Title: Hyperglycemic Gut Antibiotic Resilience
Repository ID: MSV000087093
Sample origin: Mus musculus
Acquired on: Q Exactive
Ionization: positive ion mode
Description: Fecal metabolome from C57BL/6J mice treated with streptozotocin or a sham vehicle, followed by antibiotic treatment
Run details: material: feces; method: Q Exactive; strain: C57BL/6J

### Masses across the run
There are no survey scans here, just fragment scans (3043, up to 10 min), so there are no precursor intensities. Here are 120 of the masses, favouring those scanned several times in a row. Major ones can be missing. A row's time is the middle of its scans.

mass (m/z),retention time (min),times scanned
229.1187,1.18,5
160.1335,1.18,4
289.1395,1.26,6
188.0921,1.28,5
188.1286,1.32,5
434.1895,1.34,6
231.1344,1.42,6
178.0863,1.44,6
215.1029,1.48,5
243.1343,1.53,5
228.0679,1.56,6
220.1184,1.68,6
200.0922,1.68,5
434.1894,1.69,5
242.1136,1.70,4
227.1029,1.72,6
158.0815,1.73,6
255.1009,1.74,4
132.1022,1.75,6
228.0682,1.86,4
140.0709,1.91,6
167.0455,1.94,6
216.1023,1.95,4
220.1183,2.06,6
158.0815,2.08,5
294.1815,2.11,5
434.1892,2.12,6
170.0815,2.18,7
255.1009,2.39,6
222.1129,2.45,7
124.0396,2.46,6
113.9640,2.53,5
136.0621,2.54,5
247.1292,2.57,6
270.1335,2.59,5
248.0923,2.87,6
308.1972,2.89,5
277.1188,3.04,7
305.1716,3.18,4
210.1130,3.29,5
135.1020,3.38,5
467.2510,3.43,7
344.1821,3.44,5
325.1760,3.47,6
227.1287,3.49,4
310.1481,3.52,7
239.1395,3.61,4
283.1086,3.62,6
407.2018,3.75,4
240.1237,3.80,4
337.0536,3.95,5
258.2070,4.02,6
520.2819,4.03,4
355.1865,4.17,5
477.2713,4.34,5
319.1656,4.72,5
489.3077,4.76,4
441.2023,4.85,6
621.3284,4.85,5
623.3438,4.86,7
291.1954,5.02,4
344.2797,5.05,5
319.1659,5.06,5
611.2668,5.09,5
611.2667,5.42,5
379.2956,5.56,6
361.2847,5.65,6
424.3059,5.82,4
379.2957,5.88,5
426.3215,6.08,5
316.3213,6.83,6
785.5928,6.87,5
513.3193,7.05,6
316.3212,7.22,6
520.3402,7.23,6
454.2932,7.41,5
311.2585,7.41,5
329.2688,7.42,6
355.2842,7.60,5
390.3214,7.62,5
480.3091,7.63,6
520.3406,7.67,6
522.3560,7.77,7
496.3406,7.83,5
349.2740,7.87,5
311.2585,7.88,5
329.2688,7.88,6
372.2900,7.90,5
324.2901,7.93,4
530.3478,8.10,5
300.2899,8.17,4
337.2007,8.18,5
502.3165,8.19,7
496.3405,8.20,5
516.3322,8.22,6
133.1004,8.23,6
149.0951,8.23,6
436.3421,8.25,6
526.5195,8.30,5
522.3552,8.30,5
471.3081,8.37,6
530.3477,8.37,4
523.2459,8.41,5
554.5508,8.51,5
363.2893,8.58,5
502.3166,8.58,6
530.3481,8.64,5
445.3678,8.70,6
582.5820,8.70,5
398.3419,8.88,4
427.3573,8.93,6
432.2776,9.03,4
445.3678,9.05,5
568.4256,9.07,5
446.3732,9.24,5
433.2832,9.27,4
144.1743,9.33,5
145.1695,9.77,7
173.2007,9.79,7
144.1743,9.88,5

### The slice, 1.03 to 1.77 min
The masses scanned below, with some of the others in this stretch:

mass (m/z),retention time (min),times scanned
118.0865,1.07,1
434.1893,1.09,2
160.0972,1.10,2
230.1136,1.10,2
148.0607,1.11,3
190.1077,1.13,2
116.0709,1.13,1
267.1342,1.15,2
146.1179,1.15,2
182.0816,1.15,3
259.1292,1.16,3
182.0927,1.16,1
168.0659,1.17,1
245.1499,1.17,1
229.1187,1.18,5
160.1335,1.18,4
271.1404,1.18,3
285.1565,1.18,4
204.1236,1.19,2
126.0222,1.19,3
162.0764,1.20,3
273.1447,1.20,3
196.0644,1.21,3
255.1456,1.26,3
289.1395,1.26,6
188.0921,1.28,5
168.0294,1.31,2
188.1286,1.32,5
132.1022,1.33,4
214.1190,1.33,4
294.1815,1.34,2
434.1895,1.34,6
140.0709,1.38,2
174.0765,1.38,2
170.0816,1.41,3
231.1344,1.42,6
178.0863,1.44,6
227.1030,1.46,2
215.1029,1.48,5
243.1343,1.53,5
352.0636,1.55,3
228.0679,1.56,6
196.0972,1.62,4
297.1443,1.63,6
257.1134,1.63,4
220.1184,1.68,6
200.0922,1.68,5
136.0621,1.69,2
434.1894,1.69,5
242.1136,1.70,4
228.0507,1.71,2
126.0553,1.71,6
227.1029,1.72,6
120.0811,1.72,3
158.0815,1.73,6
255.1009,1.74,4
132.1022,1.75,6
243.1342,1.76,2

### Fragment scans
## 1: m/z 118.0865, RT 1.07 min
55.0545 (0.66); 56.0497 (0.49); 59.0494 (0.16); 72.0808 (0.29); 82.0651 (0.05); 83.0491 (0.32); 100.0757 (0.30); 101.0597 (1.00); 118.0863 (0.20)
Tentative: 5-aminopentanoate (C5H11NO2, [M+H]+), NCCCCC(=O)O, or a close isomer. Alternative with the same formula: 3-Amino-2,2-dimethylpropanoic acid (CC(C)(CN)C(=O)O).
Assigned peaks:
m/z 118.0863 C5H12NO2+ precursor
m/z 101.0597 C5H9O2+ (NH3 lost)
m/z 100.0757 C5H10NO+ (H2O lost)
m/z 83.0491 C5H7O+ (H2O + NH3 lost)
m/z 82.0651 C5H8N+ (2 H2O lost)
m/z 72.0808 C4H10N+ (CH2O2 lost)
m/z 59.0494 C3H7O+ (C2H5NO lost)
m/z 56.0497 C3H6N+ (C2H6O2 lost)
m/z 55.0545 C4H7+ (CH5NO2 lost)

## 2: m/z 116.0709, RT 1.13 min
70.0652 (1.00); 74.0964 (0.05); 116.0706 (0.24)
The ion is C5H10NO2+. (p = 1.00). Likely class: Carboxylic acids and derivatives.
Assigned peaks:
m/z 116.0706 C5H10NO2+ precursor
m/z 70.0652 C4H8N+ (CH2O2 lost)

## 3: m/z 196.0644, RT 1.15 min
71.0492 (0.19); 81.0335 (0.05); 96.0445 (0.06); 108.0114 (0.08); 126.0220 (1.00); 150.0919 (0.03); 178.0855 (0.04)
Ion C6H14NO4S+, likely [M+H]+ of C6H13NO4S; structure open. (p = 0.95).
Chance of each structure for C6H13NO4S [M+H]+:
2-(butanoylamino)ethanesulfonic acid, CCCC(=O)NCCS(=O)(=O)O (in silico), p=21%
something else, p=79%
Assigned peaks:
m/z 126.0220 C2H8NO3S+ (C4H6O lost)
m/z 108.0114 C2H6NO2S+ (C4H8O2 lost)
m/z 96.0445 C5H6NO+
m/z 81.0335 C5H5O+
m/z 71.0492 C4H7O+

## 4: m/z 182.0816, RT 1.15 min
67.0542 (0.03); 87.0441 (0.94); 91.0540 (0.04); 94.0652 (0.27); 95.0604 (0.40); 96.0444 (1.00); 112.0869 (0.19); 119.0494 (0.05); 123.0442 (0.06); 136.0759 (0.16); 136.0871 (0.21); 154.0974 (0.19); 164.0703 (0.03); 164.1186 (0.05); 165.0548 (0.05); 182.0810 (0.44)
The ion is C9H12NO3+. (p = 0.98).
Chance of each structure for C9H11NO3 [M+H]+:
4-(2-Formyl-1H-pyrrol-1-yl)butanoic acid, O=Cc1cccn1CCCC(=O)O, p=11%
Tyrosine, NC(Cc1ccc(O)cc1)C(=O)O, p=5%
something else, p=84%
Assigned peaks:
m/z 182.0810 C9H12NO3+ precursor
m/z 165.0548 C9H9O3+ (NH3 lost)
m/z 136.0759 C8H10NO+ (CH2O2 lost)
m/z 123.0442 C7H7O2+ (C2H5NO lost)
m/z 119.0494 C8H7O+ (CH5NO2 lost)
m/z 96.0444 C5H6NO+ (C4H6O2 lost)
m/z 94.0652 C6H8N+ (C3H4O3 lost)
m/z 87.0441 C4H7O2+ (C5H5NO lost)

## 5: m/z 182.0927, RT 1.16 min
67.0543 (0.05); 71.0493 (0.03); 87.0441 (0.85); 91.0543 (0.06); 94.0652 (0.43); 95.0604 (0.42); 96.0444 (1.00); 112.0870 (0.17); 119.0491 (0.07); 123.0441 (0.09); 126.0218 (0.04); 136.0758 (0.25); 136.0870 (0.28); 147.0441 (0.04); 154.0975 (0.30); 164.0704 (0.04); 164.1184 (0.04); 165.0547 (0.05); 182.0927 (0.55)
Ion C8H12N3O2+, likely [M+H]+ of C8H11N3O2; structure open. (p = 0.81).
Chance of each structure for C8H11N3O2 [M+H]+:
CC(=O)C(=O)NCCc1cnc[nH]1 (in silico), p=11%
something else, p=89%
Assigned peaks:
m/z 182.0927 C8H12N3O2+ precursor
m/z 154.0975 C7H12N3O+ (CO lost)
m/z 136.0870 C7H10N3+ (CH2O2 lost)
m/z 123.0441 C7H7O2+ (CH5N3 lost)
m/z 112.0870 C5H10N3+ (C3H2O2 lost)
m/z 96.0444 C5H6NO+ (C3H6N2O lost)
m/z 95.0604 C5H7N2+ (C3H5NO2 lost)
m/z 94.0652 C6H8N+ (C2H4N2O2 lost)
m/z 91.0543 C7H7+ (CH5N3O2 lost)
m/z 87.0441 C4H7O2+ (C4H5N3 lost)
m/z 67.0543 C5H7+

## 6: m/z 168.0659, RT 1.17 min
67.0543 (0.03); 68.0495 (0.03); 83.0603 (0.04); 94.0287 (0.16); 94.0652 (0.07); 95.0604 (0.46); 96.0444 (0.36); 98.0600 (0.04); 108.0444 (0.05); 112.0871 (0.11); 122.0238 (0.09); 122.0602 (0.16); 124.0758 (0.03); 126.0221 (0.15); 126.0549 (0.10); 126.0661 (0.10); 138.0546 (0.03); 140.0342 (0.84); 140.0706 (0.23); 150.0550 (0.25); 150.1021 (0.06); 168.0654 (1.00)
The ion is C8H10NO3+. (p = 0.98).
Chance of each structure for C8H11NO4 [M+H-H2O]+:
2-(but-2-ynoylamino)-3-hydroxybutanoic acid, CC#CC(=O)NC(C(=O)O)C(C)O, p=6%
O=C(O)C(CO)NCc1ccco1, p=4%
3-hydroxy-2-(pent-4-ynoylamino)propanoic acid, C#CCCC(=O)NC(CO)C(=O)O, p=4%
something else, p=86%
Assigned peaks:
m/z 168.0654 C8H10NO3+ precursor
m/z 150.0550 C8H8NO2+ (H2O lost)
m/z 140.0706 C7H10NO2+ (CO lost)
m/z 140.0342 C6H6NO3+ (C2H4 lost)
m/z 126.0549 C6H8NO2+ (C2H2O lost)
m/z 122.0602 C7H8NO+ (CH2O2 lost)
m/z 122.0238 C6H4NO2+ (C2H6O lost)
m/z 108.0444 C6H6NO+ (C2H4O2 lost)
m/z 98.0600 C5H8NO+ (C3H2O2 lost)
m/z 96.0444 C5H6NO+ (C3H4O2 lost)
m/z 94.0652 C6H8N+ (C2H2O3 lost)
m/z 94.0287 C5H4NO+ (C3H6O2 lost)
m/z 68.0495 C4H6N+

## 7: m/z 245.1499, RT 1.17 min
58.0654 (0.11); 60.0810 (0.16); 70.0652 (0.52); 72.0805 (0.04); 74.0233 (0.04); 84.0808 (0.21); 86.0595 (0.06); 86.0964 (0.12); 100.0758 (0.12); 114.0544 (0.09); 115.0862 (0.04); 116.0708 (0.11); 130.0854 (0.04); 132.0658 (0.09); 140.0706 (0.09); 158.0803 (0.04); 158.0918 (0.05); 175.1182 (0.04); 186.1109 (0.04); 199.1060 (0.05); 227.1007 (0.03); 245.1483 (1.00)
Ion C11H21N2O4+, likely [M+H]+ of C11H20N2O4; structure open. (p = 0.76). Likely class: Carboxylic acids and derivatives.
Chance of each structure for C11H20N2O4 [M+H]+:
isoleucyl-hydroxyproline, CCC(C)C(N)C(=O)N1CC(O)CC1C(=O)O, p=9%
CC(C)CC(N)C(=O)N1CC(O)CC1C(=O)O, p=9%
something else, p=82%
Assigned peaks:
m/z 245.1483 C11H21N2O4+ precursor
m/z 158.0803 C7H12NO3+ (C4H9NO lost)
m/z 140.0706 C7H10NO2+
m/z 132.0658 C5H10NO3+
m/z 130.0854 C6H12NO2+
m/z 116.0708 C5H10NO2+
m/z 115.0862 C5H11N2O+
m/z 114.0544 C5H8NO2+
m/z 100.0758 C5H10NO+
m/z 86.0964 C5H12N+
m/z 86.0595 C4H8NO+
m/z 84.0808 C5H10N+
m/z 74.0233 C2H4NO2+
m/z 72.0805 C4H10N+
m/z 70.0652 C4H8N+
m/z 60.0810 C3H10N+
m/z 58.0654 C3H8N+

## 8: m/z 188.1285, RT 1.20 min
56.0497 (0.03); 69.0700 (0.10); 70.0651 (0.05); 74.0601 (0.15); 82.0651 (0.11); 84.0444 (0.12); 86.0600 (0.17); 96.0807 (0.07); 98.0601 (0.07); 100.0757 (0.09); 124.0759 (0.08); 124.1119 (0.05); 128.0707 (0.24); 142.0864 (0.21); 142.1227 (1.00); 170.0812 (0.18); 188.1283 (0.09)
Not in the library, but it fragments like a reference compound (CCC=CC(=O)NC(C(=O)O)C(C)C) offset by -12.0000 = -C. That gives C9H17NO3 ([M+H]+). The formula is firmer than the structure.
Assigned peaks:
m/z 188.1283 C9H18NO3+ precursor
m/z 142.1227 C8H16NO+ (CH2O2 lost)
m/z 142.0864 C7H12NO2+ (C2H6O lost)
m/z 128.0707 C6H10NO2+ (C3H8O lost)
m/z 124.0759 C7H10NO+
m/z 100.0757 C5H10NO+ (C4H8O2 lost)
m/z 98.0601 C5H8NO+ (C4H10O2 lost)
m/z 96.0807 C6H10N+ (C3H8O3 lost)
m/z 86.0600 C4H8NO+
m/z 84.0444 C4H6NO+
m/z 82.0651 C5H8N+
m/z 70.0651 C4H8N+

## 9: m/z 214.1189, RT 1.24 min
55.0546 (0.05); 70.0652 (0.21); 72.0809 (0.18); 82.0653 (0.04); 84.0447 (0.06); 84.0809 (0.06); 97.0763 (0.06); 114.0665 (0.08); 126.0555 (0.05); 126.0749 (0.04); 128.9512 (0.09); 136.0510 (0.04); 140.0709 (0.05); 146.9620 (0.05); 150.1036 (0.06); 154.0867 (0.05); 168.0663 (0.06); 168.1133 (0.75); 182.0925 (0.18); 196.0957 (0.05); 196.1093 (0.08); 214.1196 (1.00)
Ion C9H16N3O3+, likely [M+H]+ of C9H15N3O3; structure open. (p = 0.93). Likely class: Carboxylic acids and derivatives.
Chance of each structure for C9H15N3O3 [M+H]+:
CC(C)C(NC(=O)C=CC(=N)N)C(=O)O (in silico), p=8%
CC(C)C(NC1=NC(=O)CN1C)C(=O)O (in silico), p=4%
something else, p=88%
Assigned peaks:
m/z 214.1196 C9H16N3O3+ precursor
m/z 182.0925 C8H12N3O2+ (CH4O lost)
m/z 168.1133 C8H14N3O+ (CH2O2 lost)
m/z 168.0663 C8H10NO3+ (CH6N2 lost)
m/z 154.0867 C8H12NO2+ (CH4N2O lost)
m/z 140.0709 C7H10NO2+ (C2H6N2O lost)
m/z 136.0510 C6H6N3O+
m/z 126.0555 C6H8NO2+ (C3H8N2O lost)
m/z 114.0665 C4H8N3O+
m/z 97.0763 C5H9N2+
m/z 84.0809 C5H10N+
m/z 84.0447 C4H6NO+
m/z 82.0653 C5H8N+
m/z 72.0809 C4H10N+
m/z 70.0652 C4H8N+
m/z 55.0546 C4H7+

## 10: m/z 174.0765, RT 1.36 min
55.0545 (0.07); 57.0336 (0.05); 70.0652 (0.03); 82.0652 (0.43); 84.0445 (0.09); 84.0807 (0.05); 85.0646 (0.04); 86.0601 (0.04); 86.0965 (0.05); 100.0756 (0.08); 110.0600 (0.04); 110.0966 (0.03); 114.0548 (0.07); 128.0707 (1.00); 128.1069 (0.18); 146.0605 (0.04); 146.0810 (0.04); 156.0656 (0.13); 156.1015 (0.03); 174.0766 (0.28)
Ion C7H12NO4+, likely [M+H]+ of C7H11NO4; structure open. (p = 0.80).
Assigned peaks:
m/z 174.0766 C7H12NO4+ precursor
m/z 156.0656 C7H10NO3+ (H2O lost)
m/z 128.0707 C6H10NO2+ (CH2O2 lost)
m/z 114.0548 C5H8NO2+ (C2H4O2 lost)
m/z 110.0600 C6H8NO+ (CH2O2 + H2O lost)
m/z 100.0756 C5H10NO+ (C2H2O3 lost)
m/z 86.0965 C5H12N+ (C2O4 lost)
m/z 86.0601 C4H8NO+ (C3H4O3 lost)
m/z 84.0807 C5H10N+ (C2H2O4 lost)
m/z 84.0445 C4H6NO+ (C3H6O3 lost)
m/z 82.0652 C5H8N+ (C2H4O4 lost)
m/z 57.0336 C3H5O+
m/z 55.0545 C4H7+

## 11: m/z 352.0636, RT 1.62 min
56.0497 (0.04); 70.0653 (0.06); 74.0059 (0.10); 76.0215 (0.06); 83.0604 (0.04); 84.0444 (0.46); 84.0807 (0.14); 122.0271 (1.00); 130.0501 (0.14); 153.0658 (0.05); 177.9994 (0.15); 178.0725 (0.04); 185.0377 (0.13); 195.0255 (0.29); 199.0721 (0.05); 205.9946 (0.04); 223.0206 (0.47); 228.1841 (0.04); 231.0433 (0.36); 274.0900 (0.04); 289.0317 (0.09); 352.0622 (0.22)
The ion is C11H18N3O6S2+. (p = 0.99).
Chance of each structure:
NC(CCC(=O)NC(CSSCC(N)C(=O)O)C(=O)O)C(=O)O as [M+H-H2O]+, p=19%
NC(CCC(=O)NC1CSSCC(C(=O)O)NC1=O)C(=O)O as [M+H]+, p=8%
something else, p=73%
Assigned peaks:
m/z 352.0622 C11H18N3O6S2+ precursor
m/z 289.0317 C10H13N2O4S2+ (CH5NO2 lost)
m/z 231.0433 C8H11N2O4S+
m/z 223.0206 C6H11N2O3S2+
m/z 205.9946 C6H8NO3S2+
m/z 199.0721 C8H11N2O4+
m/z 195.0255 C5H11N2O2S2+
m/z 185.0377 C7H9N2O2S+
m/z 178.0725 C7H16NS2+
m/z 177.9994 C5H8NO2S2+
m/z 153.0658 C7H9N2O2+
m/z 130.0501 C5H8NO3+
m/z 122.0271 C3H8NO2S+
m/z 84.0807 C5H10N+
m/z 84.0444 C4H6NO+
m/z 83.0604 C4H7N2+
m/z 76.0215 C2H6NS+
m/z 74.0059 C2H4NS+
m/z 70.0653 C4H8N+
m/z 56.0497 C3H6N+

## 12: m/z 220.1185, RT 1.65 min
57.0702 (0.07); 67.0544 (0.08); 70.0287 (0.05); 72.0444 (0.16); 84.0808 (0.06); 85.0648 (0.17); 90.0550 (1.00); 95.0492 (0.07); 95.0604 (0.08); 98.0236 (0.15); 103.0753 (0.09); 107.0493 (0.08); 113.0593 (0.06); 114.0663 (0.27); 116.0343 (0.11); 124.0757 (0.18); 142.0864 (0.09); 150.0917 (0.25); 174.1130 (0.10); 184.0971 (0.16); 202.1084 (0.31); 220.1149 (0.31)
Level 3: C9H17NO5 | [M+H]+ | pantothenic acid or isomer | CC(C)(CO)C(O)C(=O)NCCC(=O)O. Compound class: Organooxygen compounds.
Assigned peaks:
m/z 202.1084 C9H16NO4+ (H2O lost)
m/z 184.0971 C9H14NO3+ (2 H2O lost)
m/z 174.1130 C8H16NO3+ (CH2O2 lost)
m/z 142.0864 C7H12NO2+ (C2H6O3 lost)
m/z 124.0757 C7H10NO+
m/z 116.0343 C4H6NO3+
m/z 113.0593 C6H9O2+
m/z 103.0753 C5H11O2+
m/z 98.0236 C4H4NO2+
m/z 95.0492 C6H7O+
m/z 90.0550 C3H8NO2+
m/z 85.0648 C5H9O+
m/z 72.0444 C3H6NO+
m/z 70.0287 C3H4NO+
m/z 67.0544 C5H7+
m/z 57.0702 C4H9+

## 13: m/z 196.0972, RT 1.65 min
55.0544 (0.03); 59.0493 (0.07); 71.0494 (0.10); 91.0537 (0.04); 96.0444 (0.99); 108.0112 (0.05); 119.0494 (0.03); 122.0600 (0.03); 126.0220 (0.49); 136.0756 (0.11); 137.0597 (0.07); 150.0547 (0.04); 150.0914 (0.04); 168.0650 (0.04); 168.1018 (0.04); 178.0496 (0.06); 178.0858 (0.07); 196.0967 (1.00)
The ion is C10H14NO3+. (p = 0.99).
Assigned peaks:
m/z 196.0967 C10H14NO3+ precursor
m/z 178.0858 C10H12NO2+ (H2O lost)
m/z 168.1018 C9H14NO2+ (CO lost)
m/z 150.0914 C9H12NO+ (CH2O2 lost)
m/z 150.0547 C8H8NO2+ (C2H6O lost)
m/z 137.0597 C8H9O2+ (C2H5NO lost)
m/z 136.0756 C8H10NO+ (C2H4O2 lost)
m/z 96.0444 C5H6NO+
m/z 71.0494 C4H7O+
m/z 59.0493 C3H7O+

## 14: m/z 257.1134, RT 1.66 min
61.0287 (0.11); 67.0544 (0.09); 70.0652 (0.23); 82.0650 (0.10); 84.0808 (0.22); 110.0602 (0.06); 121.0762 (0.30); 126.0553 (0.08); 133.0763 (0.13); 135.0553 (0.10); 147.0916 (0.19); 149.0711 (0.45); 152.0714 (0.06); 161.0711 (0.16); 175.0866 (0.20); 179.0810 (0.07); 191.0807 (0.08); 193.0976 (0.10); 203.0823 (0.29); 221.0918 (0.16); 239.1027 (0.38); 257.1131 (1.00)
Ion C11H17N2O5+, likely [M+H]+ of C11H16N2O5; structure open. (p = 0.96).
Assigned peaks:
m/z 257.1131 C11H17N2O5+ precursor
m/z 239.1027 C11H15N2O4+ (H2O lost)
m/z 221.0918 C11H13N2O3+ (2 H2O lost)
m/z 203.0823 C11H11N2O2+ (3 H2O lost)
m/z 193.0976 C10H13N2O2+ (CH2O2 + H2O lost)
m/z 191.0807 C10H11N2O2+
m/z 179.0810 C9H11N2O2+ (C2H6O3 lost)
m/z 175.0866 C10H11N2O+
m/z 161.0711 C9H9N2O+
m/z 152.0714 C8H10NO2+
m/z 149.0711 C8H9N2O+
m/z 147.0916 C9H11N2+
m/z 135.0553 C7H7N2O+
m/z 133.0763 C8H9N2+
m/z 126.0553 C6H8NO2+
m/z 121.0762 C7H9N2+
m/z 110.0602 C6H8NO+
m/z 84.0808 C5H10N+
m/z 82.0650 C5H8N+
m/z 70.0652 C4H8N+
m/z 67.0544 C5H7+
m/z 61.0287 C2H5O2+

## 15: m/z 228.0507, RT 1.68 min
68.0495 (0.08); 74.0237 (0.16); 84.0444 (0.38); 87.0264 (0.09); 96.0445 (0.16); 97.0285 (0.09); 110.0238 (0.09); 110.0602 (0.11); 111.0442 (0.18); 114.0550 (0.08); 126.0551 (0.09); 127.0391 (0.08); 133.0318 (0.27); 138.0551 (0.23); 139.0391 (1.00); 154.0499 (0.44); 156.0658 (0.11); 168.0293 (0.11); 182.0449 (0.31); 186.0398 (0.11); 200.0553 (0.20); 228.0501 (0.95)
Best ion formula, uncertain: C9H10NO6+. (p = 0.76).
Assigned peaks:
m/z 228.0501 C9H10NO6+ precursor
m/z 200.0553 C8H10NO5+ (CO lost)
m/z 186.0398 C7H8NO5+ (C2H2O lost)
m/z 182.0449 C8H8NO4+ (CH2O2 lost)
m/z 168.0293 C7H6NO4+ (C2H4O2 lost)
m/z 156.0658 C7H10NO3+ (C2O3 lost)
m/z 154.0499 C7H8NO3+ (C2H2O3 lost)
m/z 139.0391 C7H7O3+ (C2H3NO3 lost)
m/z 138.0551 C7H8NO2+ (C2H2O4 lost)
m/z 127.0391 C6H7O3+
m/z 126.0551 C6H8NO2+
m/z 114.0550 C5H8NO2+
m/z 111.0442 C6H7O2+
m/z 110.0602 C6H8NO+
m/z 110.0238 C5H4NO2+
m/z 97.0285 C5H5O2+
m/z 96.0445 C5H6NO+
m/z 84.0444 C4H6NO+
m/z 74.0237 C2H4NO2+
m/z 68.0495 C4H6N+

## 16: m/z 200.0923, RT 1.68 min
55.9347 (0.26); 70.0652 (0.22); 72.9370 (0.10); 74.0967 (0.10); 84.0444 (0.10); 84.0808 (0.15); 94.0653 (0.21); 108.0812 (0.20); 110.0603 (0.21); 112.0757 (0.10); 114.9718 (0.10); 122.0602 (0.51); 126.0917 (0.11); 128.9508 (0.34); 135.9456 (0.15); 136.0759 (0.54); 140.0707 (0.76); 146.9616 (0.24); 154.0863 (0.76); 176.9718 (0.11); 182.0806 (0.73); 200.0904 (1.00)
The ion is C9H14NO4+. (p = 0.99).
Assigned peaks:
m/z 200.0904 C9H14NO4+ precursor
m/z 182.0806 C9H12NO3+ (H2O lost)
m/z 154.0863 C8H12NO2+ (CH2O2 lost)
m/z 140.0707 C7H10NO2+ (C2H4O2 lost)
m/z 136.0759 C8H10NO+ (CH2O2 + H2O lost)
m/z 126.0917 C7H12NO+ (C2H2O3 lost)
m/z 122.0602 C7H8NO+ (C2H6O3 lost)
m/z 112.0757 C6H10NO+ (C3H4O3 lost)
m/z 110.0603 C6H8NO+ (C3H6O3 lost)
m/z 108.0812 C7H10N+ (C2H4O4 lost)
m/z 94.0653 C6H8N+
m/z 84.0808 C5H10N+
m/z 84.0444 C4H6NO+
m/z 70.0652 C4H8N+

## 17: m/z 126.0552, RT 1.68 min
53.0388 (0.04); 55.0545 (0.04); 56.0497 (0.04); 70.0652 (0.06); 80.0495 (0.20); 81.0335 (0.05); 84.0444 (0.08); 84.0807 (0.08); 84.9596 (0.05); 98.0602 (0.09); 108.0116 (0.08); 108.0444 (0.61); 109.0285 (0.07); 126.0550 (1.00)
The ion is C6H8NO2+. Possibly formed in the source. (p = 1.00).
Assigned peaks:
m/z 126.0550 C6H8NO2+ precursor
m/z 109.0285 C6H5O2+ (NH3 lost)
m/z 108.0444 C6H6NO+ (H2O lost)
m/z 98.0602 C5H8NO+ (CO lost)
m/z 84.0444 C4H6NO+ (C2H2O lost)
m/z 81.0335 C5H5O+ (CH3NO lost)
m/z 80.0495 C5H6N+ (CH2O2 lost)
m/z 70.0652 C4H8N+ (C2O2 lost)
m/z 56.0497 C3H6N+ (C3H2O2 lost)
m/z 55.0545 C4H7+ (C2HNO2 lost)
m/z 53.0388 C4H5+ (C2H3NO2 lost)

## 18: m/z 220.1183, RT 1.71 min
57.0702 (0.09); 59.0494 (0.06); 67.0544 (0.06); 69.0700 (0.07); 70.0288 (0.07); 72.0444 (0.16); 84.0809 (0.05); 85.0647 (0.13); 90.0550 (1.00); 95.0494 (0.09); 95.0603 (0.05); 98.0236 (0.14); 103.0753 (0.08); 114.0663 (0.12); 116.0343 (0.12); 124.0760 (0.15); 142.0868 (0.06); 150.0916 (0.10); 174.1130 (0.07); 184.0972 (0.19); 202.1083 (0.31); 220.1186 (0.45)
Putatively pantothenic acid (C9H17NO5, [M+H]+): CC(C)(CO)C(O)C(=O)NCCC(=O)O.
Assigned peaks:
m/z 220.1186 C9H18NO5+ precursor
m/z 202.1083 C9H16NO4+ (H2O lost)
m/z 184.0972 C9H14NO3+ (2 H2O lost)
m/z 174.1130 C8H16NO3+ (CH2O2 lost)
m/z 142.0868 C7H12NO2+ (C2H6O3 lost)
m/z 124.0760 C7H10NO+
m/z 116.0343 C4H6NO3+ (piece *C(=O)NCCC(=O)O)
m/z 103.0753 C5H11O2+ (piece *C(O)C(C)(C)CO)
m/z 98.0236 C4H4NO2+
m/z 95.0494 C6H7O+
m/z 90.0550 C3H8NO2+
m/z 85.0647 C5H9O+
m/z 72.0444 C3H6NO+
m/z 70.0288 C3H4NO+
m/z 69.0700 C5H9+
m/z 67.0544 C5H7+
m/z 59.0494 C3H7O+
m/z 57.0702 C4H9+

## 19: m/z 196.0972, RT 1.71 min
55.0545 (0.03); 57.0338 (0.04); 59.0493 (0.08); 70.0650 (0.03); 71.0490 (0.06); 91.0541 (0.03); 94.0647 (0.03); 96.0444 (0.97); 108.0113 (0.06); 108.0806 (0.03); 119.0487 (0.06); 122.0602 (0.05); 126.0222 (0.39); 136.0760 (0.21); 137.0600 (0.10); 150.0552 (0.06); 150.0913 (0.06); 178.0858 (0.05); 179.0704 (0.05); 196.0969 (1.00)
The ion is C10H14NO3+. (p = 0.99).
Assigned peaks:
m/z 196.0969 C10H14NO3+ precursor
m/z 179.0704 C10H11O3+ (NH3 lost)
m/z 178.0858 C10H12NO2+ (H2O lost)
m/z 150.0913 C9H12NO+ (CH2O2 lost)
m/z 150.0552 C8H8NO2+ (C2H6O lost)
m/z 137.0600 C8H9O2+ (C2H5NO lost)
m/z 136.0760 C8H10NO+ (C2H4O2 lost)
m/z 122.0602 C7H8NO+ (C3H6O2 lost)
m/z 119.0487 C8H7O+ (C2H7NO2 lost)
m/z 96.0444 C5H6NO+
m/z 71.0490 C4H7O+
m/z 59.0493 C3H7O+
m/z 57.0338 C3H5O+

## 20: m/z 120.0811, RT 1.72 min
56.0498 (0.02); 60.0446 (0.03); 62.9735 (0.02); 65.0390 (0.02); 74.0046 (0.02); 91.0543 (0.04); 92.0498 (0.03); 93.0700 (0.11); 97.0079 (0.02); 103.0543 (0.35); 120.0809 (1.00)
The ion is C8H10N+. (p = 1.00). Likely class: Organonitrogen compounds.
Assigned peaks:
m/z 120.0809 C8H10N+ precursor
m/z 103.0543 C8H7+ (NH3 lost)
m/z 93.0700 C7H9+ (HCN lost)
m/z 92.0498 C6H6N+ (C2H4 lost)
m/z 91.0543 C7H7+ (CH3N lost)
m/z 65.0390 C5H5+ (C3H5N lost)
m/z 56.0498 C3H6N+ (C5H4 lost)

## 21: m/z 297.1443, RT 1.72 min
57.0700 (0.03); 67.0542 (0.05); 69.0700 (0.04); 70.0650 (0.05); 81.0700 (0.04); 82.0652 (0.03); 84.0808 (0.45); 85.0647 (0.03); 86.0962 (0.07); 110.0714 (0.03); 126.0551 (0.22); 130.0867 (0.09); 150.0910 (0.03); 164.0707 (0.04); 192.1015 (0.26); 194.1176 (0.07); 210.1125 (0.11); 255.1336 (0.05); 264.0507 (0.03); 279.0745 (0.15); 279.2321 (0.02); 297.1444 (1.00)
Ion C14H21N2O5+, likely [M+H]+ of C14H20N2O5; structure open. (p = 0.91). Likely class: Carboxylic acids and derivatives.
Chance of each structure for C14H20N2O5 [M+H]+:
CC(=O)NC(CCCCn1cc(O)c(=O)cc1C)C(=O)O (in silico), p=7%
CC(=O)NC(CCCCn1ccc(=O)c(O)c1C)C(=O)O (in silico), p=5%
CC(=O)NC(CCCCNCC(=O)c1ccco1)C(=O)O (in silico), p=4%
something else, p=84%
Assigned peaks:
m/z 297.1444 C14H21N2O5+ precursor
m/z 255.1336 C12H19N2O4+ (C2H2O lost)
m/z 210.1125 C11H16NO3+ (C3H5NO2 lost)
m/z 194.1176 C11H16NO2+
m/z 192.1015 C11H14NO2+
m/z 164.0707 C9H10NO2+
m/z 150.0910 C9H12NO+
m/z 130.0867 C6H12NO2+
m/z 126.0551 C6H8NO2+
m/z 86.0962 C5H12N+
m/z 85.0647 C5H9O+
m/z 84.0808 C5H10N+
m/z 82.0652 C5H8N+
m/z 81.0700 C6H9+
m/z 70.0650 C4H8N+
m/z 69.0700 C5H9+
m/z 67.0542 C5H7+
m/z 57.0700 C4H9+

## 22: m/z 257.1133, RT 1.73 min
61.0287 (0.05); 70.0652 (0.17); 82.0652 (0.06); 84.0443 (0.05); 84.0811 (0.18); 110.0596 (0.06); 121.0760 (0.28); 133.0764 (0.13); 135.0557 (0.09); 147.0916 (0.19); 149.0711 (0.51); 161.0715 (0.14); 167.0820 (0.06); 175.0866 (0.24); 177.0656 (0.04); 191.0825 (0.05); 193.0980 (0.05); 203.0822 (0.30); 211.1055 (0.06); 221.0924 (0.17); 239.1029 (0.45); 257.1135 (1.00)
Ion C11H17N2O5+, likely [M+H]+ of C11H16N2O5; structure open. (p = 0.96).
Assigned peaks:
m/z 257.1135 C11H17N2O5+ precursor
m/z 239.1029 C11H15N2O4+ (H2O lost)
m/z 221.0924 C11H13N2O3+ (2 H2O lost)
m/z 203.0822 C11H11N2O2+ (3 H2O lost)
m/z 193.0980 C10H13N2O2+ (CH2O2 + H2O lost)
m/z 177.0656 C9H9N2O2+
m/z 175.0866 C10H11N2O+
m/z 167.0820 C8H11N2O2+ (C3H6O3 lost)
m/z 161.0715 C9H9N2O+
m/z 149.0711 C8H9N2O+
m/z 147.0916 C9H11N2+
m/z 135.0557 C7H7N2O+
m/z 133.0764 C8H9N2+
m/z 121.0760 C7H9N2+
m/z 110.0596 C6H8NO+
m/z 84.0811 C5H10N+
m/z 84.0443 C4H6NO+
m/z 82.0652 C5H8N+
m/z 70.0652 C4H8N+
m/z 61.0287 C2H5O2+

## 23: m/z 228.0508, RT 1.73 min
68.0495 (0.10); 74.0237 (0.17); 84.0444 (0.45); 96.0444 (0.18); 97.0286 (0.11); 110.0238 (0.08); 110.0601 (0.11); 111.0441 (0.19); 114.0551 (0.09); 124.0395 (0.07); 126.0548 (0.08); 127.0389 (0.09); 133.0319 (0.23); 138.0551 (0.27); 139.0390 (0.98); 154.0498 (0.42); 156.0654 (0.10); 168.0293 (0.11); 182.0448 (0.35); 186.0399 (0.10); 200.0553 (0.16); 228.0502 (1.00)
Best ion formula, uncertain: C9H10NO6+. (p = 0.76).
Assigned peaks:
m/z 228.0502 C9H10NO6+ precursor
m/z 200.0553 C8H10NO5+ (CO lost)
m/z 186.0399 C7H8NO5+ (C2H2O lost)
m/z 182.0448 C8H8NO4+ (CH2O2 lost)
m/z 168.0293 C7H6NO4+ (C2H4O2 lost)
m/z 156.0654 C7H10NO3+ (C2O3 lost)
m/z 154.0498 C7H8NO3+ (C2H2O3 lost)
m/z 139.0390 C7H7O3+ (C2H3NO3 lost)
m/z 138.0551 C7H8NO2+ (C2H2O4 lost)
m/z 127.0389 C6H7O3+
m/z 126.0548 C6H8NO2+
m/z 124.0395 C6H6NO2+
m/z 114.0551 C5H8NO2+
m/z 111.0441 C6H7O2+
m/z 110.0601 C6H8NO+
m/z 110.0238 C5H4NO2+
m/z 97.0286 C5H5O2+
m/z 96.0444 C5H6NO+
m/z 84.0444 C4H6NO+
m/z 74.0237 C2H4NO2+
m/z 68.0495 C4H6N+

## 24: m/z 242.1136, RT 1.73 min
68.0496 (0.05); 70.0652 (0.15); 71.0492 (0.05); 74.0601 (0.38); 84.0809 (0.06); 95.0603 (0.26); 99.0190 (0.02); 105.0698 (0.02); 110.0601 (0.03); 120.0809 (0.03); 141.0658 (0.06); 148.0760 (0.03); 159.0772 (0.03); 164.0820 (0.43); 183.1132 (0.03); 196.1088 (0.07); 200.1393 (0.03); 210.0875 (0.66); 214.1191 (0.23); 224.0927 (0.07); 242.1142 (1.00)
Ion C10H16N3O4+, likely [M+H]+ of C10H15N3O4; structure open. (p = 0.85). Likely class: Carboxylic acids and derivatives.
Chance of each structure for C10H15N3O4 [M+H]+:
COCC(NC(=O)C1CCCN1C#N)C(=O)O (in silico), p=8%
2-imino-3-methylene-5-(carboxy-threoninyl)pyrrolidine, C=C1CC(C(=O)NC(C(=O)O)C(C)O)NC1=N, p=4%
something else, p=88%
Assigned peaks:
m/z 242.1142 C10H16N3O4+ precursor
m/z 214.1191 C9H16N3O3+ (CO lost)
m/z 210.0875 C9H12N3O3+ (CH4O lost)
m/z 196.1088 C9H14N3O2+ (CH2O2 lost)
m/z 183.1132 C9H15N2O2+ (CHNO2 lost)
m/z 164.0820 C8H10N3O+ (C2H6O3 lost)
m/z 159.0772 C6H11N2O3+ (C4H5NO lost)
m/z 148.0760 C9H10NO+ (CH6N2O3 lost)
m/z 141.0658 C6H9N2O2+
m/z 120.0809 C8H10N+
m/z 95.0603 C5H7N2+
m/z 84.0809 C5H10N+
m/z 74.0601 C3H8NO+
m/z 71.0492 C4H7O+
m/z 70.0652 C4H8N+
m/z 68.0496 C4H6N+

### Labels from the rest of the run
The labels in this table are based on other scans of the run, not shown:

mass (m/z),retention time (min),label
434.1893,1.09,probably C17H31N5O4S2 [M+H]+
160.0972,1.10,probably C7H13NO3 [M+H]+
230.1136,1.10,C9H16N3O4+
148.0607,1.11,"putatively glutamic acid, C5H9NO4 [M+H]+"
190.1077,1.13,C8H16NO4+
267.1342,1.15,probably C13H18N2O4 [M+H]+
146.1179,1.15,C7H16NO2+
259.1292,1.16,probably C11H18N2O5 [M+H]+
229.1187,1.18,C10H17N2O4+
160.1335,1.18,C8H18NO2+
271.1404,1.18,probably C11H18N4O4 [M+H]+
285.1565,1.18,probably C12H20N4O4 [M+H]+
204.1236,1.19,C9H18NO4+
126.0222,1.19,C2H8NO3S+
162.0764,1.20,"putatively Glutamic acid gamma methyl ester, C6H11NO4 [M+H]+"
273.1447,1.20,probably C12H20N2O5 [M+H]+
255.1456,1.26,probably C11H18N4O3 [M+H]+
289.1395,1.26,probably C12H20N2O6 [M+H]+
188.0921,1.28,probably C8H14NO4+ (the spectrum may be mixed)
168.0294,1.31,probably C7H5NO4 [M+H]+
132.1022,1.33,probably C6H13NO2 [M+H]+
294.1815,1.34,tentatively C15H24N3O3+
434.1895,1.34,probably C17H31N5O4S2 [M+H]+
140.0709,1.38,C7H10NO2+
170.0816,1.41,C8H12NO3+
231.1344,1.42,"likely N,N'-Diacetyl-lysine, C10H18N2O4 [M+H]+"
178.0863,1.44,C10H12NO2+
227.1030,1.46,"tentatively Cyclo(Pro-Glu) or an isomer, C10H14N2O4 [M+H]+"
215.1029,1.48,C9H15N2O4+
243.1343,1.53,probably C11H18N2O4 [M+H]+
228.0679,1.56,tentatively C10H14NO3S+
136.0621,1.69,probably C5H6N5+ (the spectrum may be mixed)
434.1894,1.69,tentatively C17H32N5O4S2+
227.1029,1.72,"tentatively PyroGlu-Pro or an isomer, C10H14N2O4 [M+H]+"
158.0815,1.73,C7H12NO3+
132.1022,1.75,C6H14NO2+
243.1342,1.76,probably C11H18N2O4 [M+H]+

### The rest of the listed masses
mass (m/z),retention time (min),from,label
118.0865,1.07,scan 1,"tentatively 5-aminopentanoate or an isomer, C5H11NO2 [M+H]+"
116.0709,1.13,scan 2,C5H10NO2+
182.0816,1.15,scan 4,C9H12NO3+
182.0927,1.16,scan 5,probably C8H11N3O2 [M+H]+
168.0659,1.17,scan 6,C8H10NO3+
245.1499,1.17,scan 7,probably C11H20N2O4 [M+H]+
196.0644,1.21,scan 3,probably C6H13NO4S [M+H]+
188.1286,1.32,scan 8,probably C9H17NO3 [M+H]+
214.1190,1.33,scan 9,probably C9H15N3O3 [M+H]+
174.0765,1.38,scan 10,probably C7H11NO4 [M+H]+
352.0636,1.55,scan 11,C11H18N3O6S2+
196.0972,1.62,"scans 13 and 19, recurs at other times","C10H14NO3+ (perhaps background, or a peak's tail)"
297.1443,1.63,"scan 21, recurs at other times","probably C14H20N2O5 [M+H]+ (perhaps background, or a peak's tail)"
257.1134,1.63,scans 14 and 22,probably C11H16N2O5 [M+H]+
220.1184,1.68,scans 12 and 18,"putatively pantothenic acid, C9H17NO5 [M+H]+"
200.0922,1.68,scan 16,C9H14NO4+
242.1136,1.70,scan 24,probably C10H15N3O4 [M+H]+
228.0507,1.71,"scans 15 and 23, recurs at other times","tentatively C9H10NO6+ (perhaps background, or a peak's tail)"
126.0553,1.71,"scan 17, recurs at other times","C6H8NO2+ (perhaps background, or a peak's tail)"
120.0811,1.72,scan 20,C8H10N+
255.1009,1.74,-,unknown